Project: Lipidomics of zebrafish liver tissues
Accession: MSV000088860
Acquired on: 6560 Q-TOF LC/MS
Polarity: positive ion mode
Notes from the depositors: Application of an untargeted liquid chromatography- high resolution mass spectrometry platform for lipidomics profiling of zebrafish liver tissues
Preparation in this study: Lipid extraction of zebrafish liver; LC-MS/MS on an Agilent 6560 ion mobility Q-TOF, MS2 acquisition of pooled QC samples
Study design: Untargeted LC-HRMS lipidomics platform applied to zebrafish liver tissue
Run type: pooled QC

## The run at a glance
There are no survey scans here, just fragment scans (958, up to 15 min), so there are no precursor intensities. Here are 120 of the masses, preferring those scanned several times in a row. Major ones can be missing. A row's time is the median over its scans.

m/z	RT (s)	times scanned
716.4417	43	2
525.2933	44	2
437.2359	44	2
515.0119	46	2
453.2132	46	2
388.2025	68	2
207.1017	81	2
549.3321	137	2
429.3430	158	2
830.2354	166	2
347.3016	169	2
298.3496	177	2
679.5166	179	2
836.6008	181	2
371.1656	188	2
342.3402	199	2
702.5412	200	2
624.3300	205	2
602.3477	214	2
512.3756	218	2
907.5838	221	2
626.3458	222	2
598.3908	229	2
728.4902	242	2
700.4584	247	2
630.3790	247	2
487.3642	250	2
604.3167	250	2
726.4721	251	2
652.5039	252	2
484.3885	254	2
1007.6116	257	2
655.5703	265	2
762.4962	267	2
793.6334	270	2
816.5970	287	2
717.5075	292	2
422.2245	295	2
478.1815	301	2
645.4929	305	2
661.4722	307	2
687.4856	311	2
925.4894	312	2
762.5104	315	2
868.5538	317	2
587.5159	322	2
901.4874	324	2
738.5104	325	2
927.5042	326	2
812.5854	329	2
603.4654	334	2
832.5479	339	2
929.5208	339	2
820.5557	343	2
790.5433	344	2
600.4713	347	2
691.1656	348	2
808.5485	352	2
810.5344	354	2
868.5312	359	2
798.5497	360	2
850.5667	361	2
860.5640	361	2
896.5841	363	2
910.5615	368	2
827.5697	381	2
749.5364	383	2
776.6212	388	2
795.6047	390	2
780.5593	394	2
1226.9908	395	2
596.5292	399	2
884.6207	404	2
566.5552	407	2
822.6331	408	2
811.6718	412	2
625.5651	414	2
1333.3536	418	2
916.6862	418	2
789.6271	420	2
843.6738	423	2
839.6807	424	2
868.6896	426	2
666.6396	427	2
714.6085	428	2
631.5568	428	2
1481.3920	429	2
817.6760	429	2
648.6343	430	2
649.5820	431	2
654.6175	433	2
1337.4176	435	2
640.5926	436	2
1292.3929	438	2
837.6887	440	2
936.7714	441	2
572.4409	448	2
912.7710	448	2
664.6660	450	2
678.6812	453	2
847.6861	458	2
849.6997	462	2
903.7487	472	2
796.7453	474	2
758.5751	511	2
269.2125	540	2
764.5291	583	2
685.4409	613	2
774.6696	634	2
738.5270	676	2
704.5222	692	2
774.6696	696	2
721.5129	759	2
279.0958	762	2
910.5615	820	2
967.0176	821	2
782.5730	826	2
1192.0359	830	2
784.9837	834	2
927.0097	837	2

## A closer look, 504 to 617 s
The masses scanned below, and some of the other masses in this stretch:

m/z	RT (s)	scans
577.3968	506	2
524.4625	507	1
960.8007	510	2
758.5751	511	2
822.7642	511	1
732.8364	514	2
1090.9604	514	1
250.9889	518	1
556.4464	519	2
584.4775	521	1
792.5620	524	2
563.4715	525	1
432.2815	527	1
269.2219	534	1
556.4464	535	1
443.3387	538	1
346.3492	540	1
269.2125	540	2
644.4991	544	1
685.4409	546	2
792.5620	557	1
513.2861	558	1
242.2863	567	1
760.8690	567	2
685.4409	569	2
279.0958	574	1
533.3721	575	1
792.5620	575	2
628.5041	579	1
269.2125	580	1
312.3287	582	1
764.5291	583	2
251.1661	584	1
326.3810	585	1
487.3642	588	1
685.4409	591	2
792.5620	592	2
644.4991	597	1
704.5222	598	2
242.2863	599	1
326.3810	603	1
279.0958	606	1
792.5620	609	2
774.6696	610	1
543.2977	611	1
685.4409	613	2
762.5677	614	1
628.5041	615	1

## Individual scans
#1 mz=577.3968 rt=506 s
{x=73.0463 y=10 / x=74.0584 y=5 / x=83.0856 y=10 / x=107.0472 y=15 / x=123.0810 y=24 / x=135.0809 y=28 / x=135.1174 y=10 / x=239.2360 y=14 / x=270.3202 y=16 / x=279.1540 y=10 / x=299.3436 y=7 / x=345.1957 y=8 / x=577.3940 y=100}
C28H58NaO10+; most likely C28H58O10 as [M+Na]+. No structure assigned. Another ion of the same compound would help confirm this.
Peaks: 577.3940 precursor | 239.2360 C16H31O+ | 135.1174 C10H15+ | 135.0809 C9H11O+ | 123.0810 C8H11O+ | 83.0856 C6H11+

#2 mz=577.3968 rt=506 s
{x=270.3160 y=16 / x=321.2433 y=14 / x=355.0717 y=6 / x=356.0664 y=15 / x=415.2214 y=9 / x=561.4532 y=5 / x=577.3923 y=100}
Composition C28H58NaO10+; not identified further. Another ion of the same compound would help confirm this.

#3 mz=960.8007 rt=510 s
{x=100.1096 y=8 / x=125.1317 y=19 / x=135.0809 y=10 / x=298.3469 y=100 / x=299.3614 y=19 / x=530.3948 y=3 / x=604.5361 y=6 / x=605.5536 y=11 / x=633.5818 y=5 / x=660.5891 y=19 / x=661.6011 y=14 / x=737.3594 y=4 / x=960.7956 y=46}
Fragments with one fitting formula: 135.0809 C9H11O+, 125.1317 C9H17+. No formula scored well. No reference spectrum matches.

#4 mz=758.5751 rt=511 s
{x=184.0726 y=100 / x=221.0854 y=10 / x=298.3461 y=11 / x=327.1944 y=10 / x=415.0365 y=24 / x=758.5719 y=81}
Lipid: PC 34:2 (C42H80NO8P, [M+H]+).
Peaks: 758.5719 precursor | 298.3461 C20H44N+ | 184.0726 C5H15NO4P+

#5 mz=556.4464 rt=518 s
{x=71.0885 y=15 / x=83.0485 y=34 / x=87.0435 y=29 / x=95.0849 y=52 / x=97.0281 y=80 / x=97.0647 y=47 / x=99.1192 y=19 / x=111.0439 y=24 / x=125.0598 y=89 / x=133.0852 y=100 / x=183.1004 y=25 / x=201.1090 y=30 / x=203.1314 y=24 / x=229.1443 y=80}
Composition C28H62NO9+; not identified further.
Peaks: 229.1443 C12H21O4+ | 203.1314 C13H17NO+• | 183.1004 C10H15O3+ | 133.0852 C6H13O3+ | 125.0598 C7H9O2+ | 111.0439 C6H7O2+ | 97.0647 C6H9O+ | 97.0281 C5H5O2+ | 95.0849 C7H11+ | 87.0435 C4H7O2+ | 83.0485 C5H7O+

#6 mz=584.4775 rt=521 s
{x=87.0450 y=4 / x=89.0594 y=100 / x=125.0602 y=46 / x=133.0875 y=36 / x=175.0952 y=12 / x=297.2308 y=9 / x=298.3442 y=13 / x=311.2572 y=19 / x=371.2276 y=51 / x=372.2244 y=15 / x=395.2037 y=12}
Best ion formula, uncertain: C30H66NO9+.
Peaks: 372.2244 C15H34NO9+ | 371.2276 C16H35O9+ | 311.2572 C19H35O3+ | 175.0952 C8H15O4+ | 125.0602 C7H9O2+ | 89.0594 C4H9O2+ | 87.0450 C4H7O2+

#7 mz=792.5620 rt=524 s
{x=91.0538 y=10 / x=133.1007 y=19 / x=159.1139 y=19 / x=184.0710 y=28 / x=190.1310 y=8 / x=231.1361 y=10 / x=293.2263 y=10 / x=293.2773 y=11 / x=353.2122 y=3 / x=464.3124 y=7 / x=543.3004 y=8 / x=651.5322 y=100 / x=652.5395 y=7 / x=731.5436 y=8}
Level 3: PE 40:6 | C45H78NO8P | [M+H]+.
Peaks: 464.3124 C23H47NO6P+ | 293.2263 C22H29+ | 133.1007 C10H13+ | 91.0538 C7H7+

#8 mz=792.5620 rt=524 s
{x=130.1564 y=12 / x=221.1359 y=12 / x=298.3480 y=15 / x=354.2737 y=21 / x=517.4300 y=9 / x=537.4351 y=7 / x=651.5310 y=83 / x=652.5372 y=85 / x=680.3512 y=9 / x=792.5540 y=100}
Lipid: PE 40:6 (C45H78NO8P, [M+H]+). Sum composition; the individual chains are not resolved.
Peaks: 792.5540 precursor | 298.3480 C20H44N+

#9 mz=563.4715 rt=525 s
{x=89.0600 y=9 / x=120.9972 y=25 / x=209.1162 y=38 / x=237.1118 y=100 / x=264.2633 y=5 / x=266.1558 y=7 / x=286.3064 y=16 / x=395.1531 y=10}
Tentative formulas, best first: C35H63O5+, score 0.55. Top candidate: [M+H]+ of C35H62O5. If C35H63O5+: fragments: 237.1118 C13H17O4+, 209.1162 C12H17O3+. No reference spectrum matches.

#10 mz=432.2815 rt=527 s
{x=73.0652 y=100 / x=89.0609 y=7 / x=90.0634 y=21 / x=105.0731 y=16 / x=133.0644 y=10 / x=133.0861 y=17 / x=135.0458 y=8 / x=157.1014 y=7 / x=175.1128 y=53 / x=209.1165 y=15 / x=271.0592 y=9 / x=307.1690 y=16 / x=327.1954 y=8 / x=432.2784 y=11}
Fragments with one fitting formula: 157.1014 C12H13+, 133.0861 C6H13O3+, 73.0652 C4H9O+. No formula scored well. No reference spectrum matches.

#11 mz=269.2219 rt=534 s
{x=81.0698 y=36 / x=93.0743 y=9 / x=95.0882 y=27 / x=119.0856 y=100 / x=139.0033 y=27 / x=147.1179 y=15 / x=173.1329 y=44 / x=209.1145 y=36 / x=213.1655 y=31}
Fragments with one fitting formula: 81.0698 C6H9+. No formula scored well. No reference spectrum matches.

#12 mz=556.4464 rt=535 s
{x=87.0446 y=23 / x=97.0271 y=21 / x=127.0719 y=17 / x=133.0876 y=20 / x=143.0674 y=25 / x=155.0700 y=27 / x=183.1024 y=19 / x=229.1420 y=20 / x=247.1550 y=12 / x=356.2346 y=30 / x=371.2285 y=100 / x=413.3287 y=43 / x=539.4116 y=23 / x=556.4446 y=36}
Composition C28H62NO9+; not identified further. Class: Organooxygen compounds.
Peaks: 556.4446 precursor | 539.4116 C28H59O9+ (loss of NH3) | 371.2285 C16H35O9+ | 247.1550 C12H23O5+ | 229.1420 C12H21O4+ | 183.1024 C10H15O3+ | 155.0700 C8H11O3+ | 87.0446 C4H7O2+

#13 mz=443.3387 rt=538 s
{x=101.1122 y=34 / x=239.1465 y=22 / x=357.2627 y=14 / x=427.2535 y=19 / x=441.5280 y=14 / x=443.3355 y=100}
Best ion formula, uncertain: C23H48NaO6+. Another ion of the same compound would help confirm this.

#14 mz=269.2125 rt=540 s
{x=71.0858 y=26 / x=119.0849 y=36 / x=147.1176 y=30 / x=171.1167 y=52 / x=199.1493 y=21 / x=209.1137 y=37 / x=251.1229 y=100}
Fragments with one fitting formula: 71.0858 C5H11+. No formula scored well. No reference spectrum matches.

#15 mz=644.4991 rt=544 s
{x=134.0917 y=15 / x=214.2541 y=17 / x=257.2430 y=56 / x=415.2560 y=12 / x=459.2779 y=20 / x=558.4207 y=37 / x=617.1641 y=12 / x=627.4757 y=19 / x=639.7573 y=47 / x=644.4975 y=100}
Best ion formula, uncertain: C32H70NO11+. This spectrum alone may not be enough to confirm it.

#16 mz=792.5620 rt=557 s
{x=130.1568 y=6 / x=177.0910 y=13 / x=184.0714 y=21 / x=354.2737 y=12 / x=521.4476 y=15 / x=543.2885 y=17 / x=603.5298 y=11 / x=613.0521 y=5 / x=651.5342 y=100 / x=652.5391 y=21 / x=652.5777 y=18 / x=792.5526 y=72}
PE 40:6, C45H78NO8P, [M+H]+; phosphatidylethanolamine by its class-specific fragments. Only the total of carbons and double bonds is known.
Peaks: 792.5526 precursor | 651.5342 C43H71O4+ | 177.0910 C11H13O2+

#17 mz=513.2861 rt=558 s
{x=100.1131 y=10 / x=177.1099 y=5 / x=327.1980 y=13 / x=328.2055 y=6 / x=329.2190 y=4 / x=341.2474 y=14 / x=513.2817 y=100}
Composition C28H42NaO7+; not identified further. Another ion of the same compound would help confirm this.

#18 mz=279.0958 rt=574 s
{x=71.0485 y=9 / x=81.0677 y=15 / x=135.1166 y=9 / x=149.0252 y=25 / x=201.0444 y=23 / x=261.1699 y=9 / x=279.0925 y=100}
Best ion formula, uncertain: C18H16OP+.

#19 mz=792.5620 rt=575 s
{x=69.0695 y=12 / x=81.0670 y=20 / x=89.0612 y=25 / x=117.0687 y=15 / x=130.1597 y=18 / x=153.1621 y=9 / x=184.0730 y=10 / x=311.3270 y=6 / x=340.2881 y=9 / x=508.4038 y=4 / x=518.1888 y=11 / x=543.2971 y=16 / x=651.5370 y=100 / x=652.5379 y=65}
Composition C45H79NO8P+; not identified further.
Peaks: 651.5370 C43H71O4+ | 543.2971 C27H46NO8P+• | 184.0730 C5H15NO4P+ | 130.1597 C8H20N+ | 117.0687 C9H9+ | 69.0695 C5H9+

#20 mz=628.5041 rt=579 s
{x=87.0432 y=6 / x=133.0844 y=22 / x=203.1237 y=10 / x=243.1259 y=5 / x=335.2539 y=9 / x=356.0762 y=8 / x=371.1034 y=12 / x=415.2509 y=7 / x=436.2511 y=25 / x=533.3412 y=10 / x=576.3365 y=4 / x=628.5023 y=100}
Best ion formula, uncertain: C32H70NO10+.

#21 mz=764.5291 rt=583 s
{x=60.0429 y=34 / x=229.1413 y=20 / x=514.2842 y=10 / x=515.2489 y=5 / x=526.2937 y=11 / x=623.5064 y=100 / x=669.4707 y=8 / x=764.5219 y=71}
Lipid: PE 38:6 (C43H74NO8P, [M+H]+). Sum composition; the individual chains are not resolved.
Peaks: 764.5219 precursor | 623.5064 C41H67O4+ | 526.2937 C27H45NO7P+

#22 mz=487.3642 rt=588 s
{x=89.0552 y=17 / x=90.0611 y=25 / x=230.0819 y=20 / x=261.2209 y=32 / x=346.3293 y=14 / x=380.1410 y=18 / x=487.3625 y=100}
Composition C25H52NaO7+; not identified further. Another ion of the same compound would help confirm this.

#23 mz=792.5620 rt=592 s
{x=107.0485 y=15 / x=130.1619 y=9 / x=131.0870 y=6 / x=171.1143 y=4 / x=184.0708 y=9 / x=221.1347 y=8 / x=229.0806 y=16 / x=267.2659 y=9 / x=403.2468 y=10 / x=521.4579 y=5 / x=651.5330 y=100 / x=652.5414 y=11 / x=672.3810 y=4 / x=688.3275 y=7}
Lipid: PE 40:6 (C45H78NO8P, [M+H]+). Only the total of carbons and double bonds is known.
Peaks: 652.5414 C39H75NO4P+ | 651.5330 C43H71O4+ | 521.4579 C33H61O4+ | 107.0485 C7H7O+

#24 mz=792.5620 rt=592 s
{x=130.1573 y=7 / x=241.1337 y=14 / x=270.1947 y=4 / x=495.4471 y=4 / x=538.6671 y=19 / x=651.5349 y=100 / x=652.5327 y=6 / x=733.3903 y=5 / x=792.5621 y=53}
phosphatidylethanolamine; PE 40:6; C45H78NO8P; [M+H]+. Only the total of carbons and double bonds is known.
Peaks: 792.5621 precursor | 651.5349 C43H71O4+

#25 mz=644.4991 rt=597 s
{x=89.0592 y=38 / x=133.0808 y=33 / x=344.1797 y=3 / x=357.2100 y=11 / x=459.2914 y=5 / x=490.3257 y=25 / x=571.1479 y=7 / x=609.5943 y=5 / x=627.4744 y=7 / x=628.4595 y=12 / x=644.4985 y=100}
Best ion formula, uncertain: C32H70NO11+.

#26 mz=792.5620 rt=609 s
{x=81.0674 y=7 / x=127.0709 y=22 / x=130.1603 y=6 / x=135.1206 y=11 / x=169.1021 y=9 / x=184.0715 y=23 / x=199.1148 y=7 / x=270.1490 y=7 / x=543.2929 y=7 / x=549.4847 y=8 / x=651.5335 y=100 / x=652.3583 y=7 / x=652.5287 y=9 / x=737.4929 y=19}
[M+H]+ of PE 40:6, C45H78NO8P (rule-based lipid annotation).
Peaks: 651.5335 C43H71O4+ | 549.4847 C35H65O4+ | 270.1490 C17H20NO2+ | 169.1021 C13H13+

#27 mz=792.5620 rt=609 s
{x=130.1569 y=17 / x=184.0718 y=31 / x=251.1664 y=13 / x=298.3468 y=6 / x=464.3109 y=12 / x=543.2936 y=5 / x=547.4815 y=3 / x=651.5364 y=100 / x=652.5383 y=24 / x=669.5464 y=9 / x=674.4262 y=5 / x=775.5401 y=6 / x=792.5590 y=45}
Composition C45H79NO8P+; not identified further.
Peaks: 792.5590 precursor | 669.5464 C43H73O5+ | 651.5364 C43H71O4+ | 464.3109 C23H47NO6P+ | 298.3468 C20H44N+ | 251.1664 C18H21N+•

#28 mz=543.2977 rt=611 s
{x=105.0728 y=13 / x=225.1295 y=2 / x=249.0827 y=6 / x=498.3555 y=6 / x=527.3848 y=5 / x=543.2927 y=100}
Composition C29H44NaO8+; not identified further. Another ion of the same compound would help confirm this.

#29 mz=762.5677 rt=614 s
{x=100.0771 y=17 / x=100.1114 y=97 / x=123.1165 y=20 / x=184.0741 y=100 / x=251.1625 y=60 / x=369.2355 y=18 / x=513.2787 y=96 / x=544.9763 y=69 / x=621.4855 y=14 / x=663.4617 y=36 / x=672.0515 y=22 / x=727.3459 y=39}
Fragments with one fitting formula: 123.1165 C9H15+, 100.1114 C6H14N+. No formula scored well. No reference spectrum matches.

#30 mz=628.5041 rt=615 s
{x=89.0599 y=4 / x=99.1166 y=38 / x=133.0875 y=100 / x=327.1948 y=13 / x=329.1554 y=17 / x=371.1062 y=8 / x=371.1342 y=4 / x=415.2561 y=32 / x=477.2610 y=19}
Best ion formula, uncertain: C32H70NO10+.
Peaks: 415.2561 C18H39O10+ | 99.1166 C7H15+ | 89.0599 C4H9O2+

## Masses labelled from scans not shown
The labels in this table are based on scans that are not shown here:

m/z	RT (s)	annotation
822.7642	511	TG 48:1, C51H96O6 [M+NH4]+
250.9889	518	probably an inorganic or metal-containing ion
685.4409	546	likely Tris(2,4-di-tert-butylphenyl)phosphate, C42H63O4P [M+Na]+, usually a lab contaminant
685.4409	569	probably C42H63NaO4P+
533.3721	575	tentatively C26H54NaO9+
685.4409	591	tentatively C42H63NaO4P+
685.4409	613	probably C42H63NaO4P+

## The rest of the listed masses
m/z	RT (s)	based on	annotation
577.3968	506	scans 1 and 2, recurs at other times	probably C28H58O10 [M+Na]+ (perhaps background, or a peak's tail)
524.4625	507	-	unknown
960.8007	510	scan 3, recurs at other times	unknown (perhaps background, or a peak's tail)
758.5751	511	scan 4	PC 34:2, C42H80NO8P [M+H]+
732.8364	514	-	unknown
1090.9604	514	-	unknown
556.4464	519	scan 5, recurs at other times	C28H62NO9+ (perhaps background, or a peak's tail)
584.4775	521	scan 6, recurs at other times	tentatively C30H66NO9+ (perhaps background, or a peak's tail)
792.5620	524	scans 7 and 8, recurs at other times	PE 40:6, C45H78NO8P [M+H]+ (perhaps background, or a peak's tail)
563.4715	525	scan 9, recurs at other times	unknown (perhaps background, or a peak's tail)
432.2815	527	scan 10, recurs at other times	unknown (perhaps background, or a peak's tail)
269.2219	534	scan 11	unknown
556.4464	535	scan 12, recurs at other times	C28H62NO9+ (perhaps background, or a peak's tail)
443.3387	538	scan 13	tentatively C23H48NaO6+
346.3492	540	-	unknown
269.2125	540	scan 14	unknown
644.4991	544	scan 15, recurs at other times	tentatively C32H70NO11+ (perhaps background, or a peak's tail)
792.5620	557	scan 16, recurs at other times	PE 40:6, C45H78NO8P [M+H]+ (perhaps background, or a peak's tail)
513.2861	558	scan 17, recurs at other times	probably C28H42NaO7+ (perhaps background, or a peak's tail)
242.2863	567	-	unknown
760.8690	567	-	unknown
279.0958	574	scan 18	tentatively C18H16OP+
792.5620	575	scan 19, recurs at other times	C45H79NO8P+ (perhaps background, or a peak's tail)
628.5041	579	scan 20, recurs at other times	tentatively C32H70NO10+ (perhaps background, or a peak's tail)
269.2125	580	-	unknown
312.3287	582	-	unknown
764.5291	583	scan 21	PE 38:6, C43H74NO8P [M+H]+
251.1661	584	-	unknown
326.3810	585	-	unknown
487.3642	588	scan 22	probably C25H52NaO7+
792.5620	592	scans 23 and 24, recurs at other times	PE 40:6, C45H78NO8P [M+H]+ (perhaps background, or a peak's tail)
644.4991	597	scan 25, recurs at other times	tentatively C32H70NO11+ (perhaps background, or a peak's tail)
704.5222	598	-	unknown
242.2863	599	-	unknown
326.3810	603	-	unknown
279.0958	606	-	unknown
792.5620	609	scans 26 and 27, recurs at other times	PE 40:6, C45H78NO8P [M+H]+ (perhaps background, or a peak's tail)
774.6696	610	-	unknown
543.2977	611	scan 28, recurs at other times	probably C29H44NaO8+ (perhaps background, or a peak's tail)
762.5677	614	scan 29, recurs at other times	unknown (perhaps background, or a peak's tail)
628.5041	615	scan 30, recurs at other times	tentatively C32H70NO10+ (perhaps background, or a peak's tail)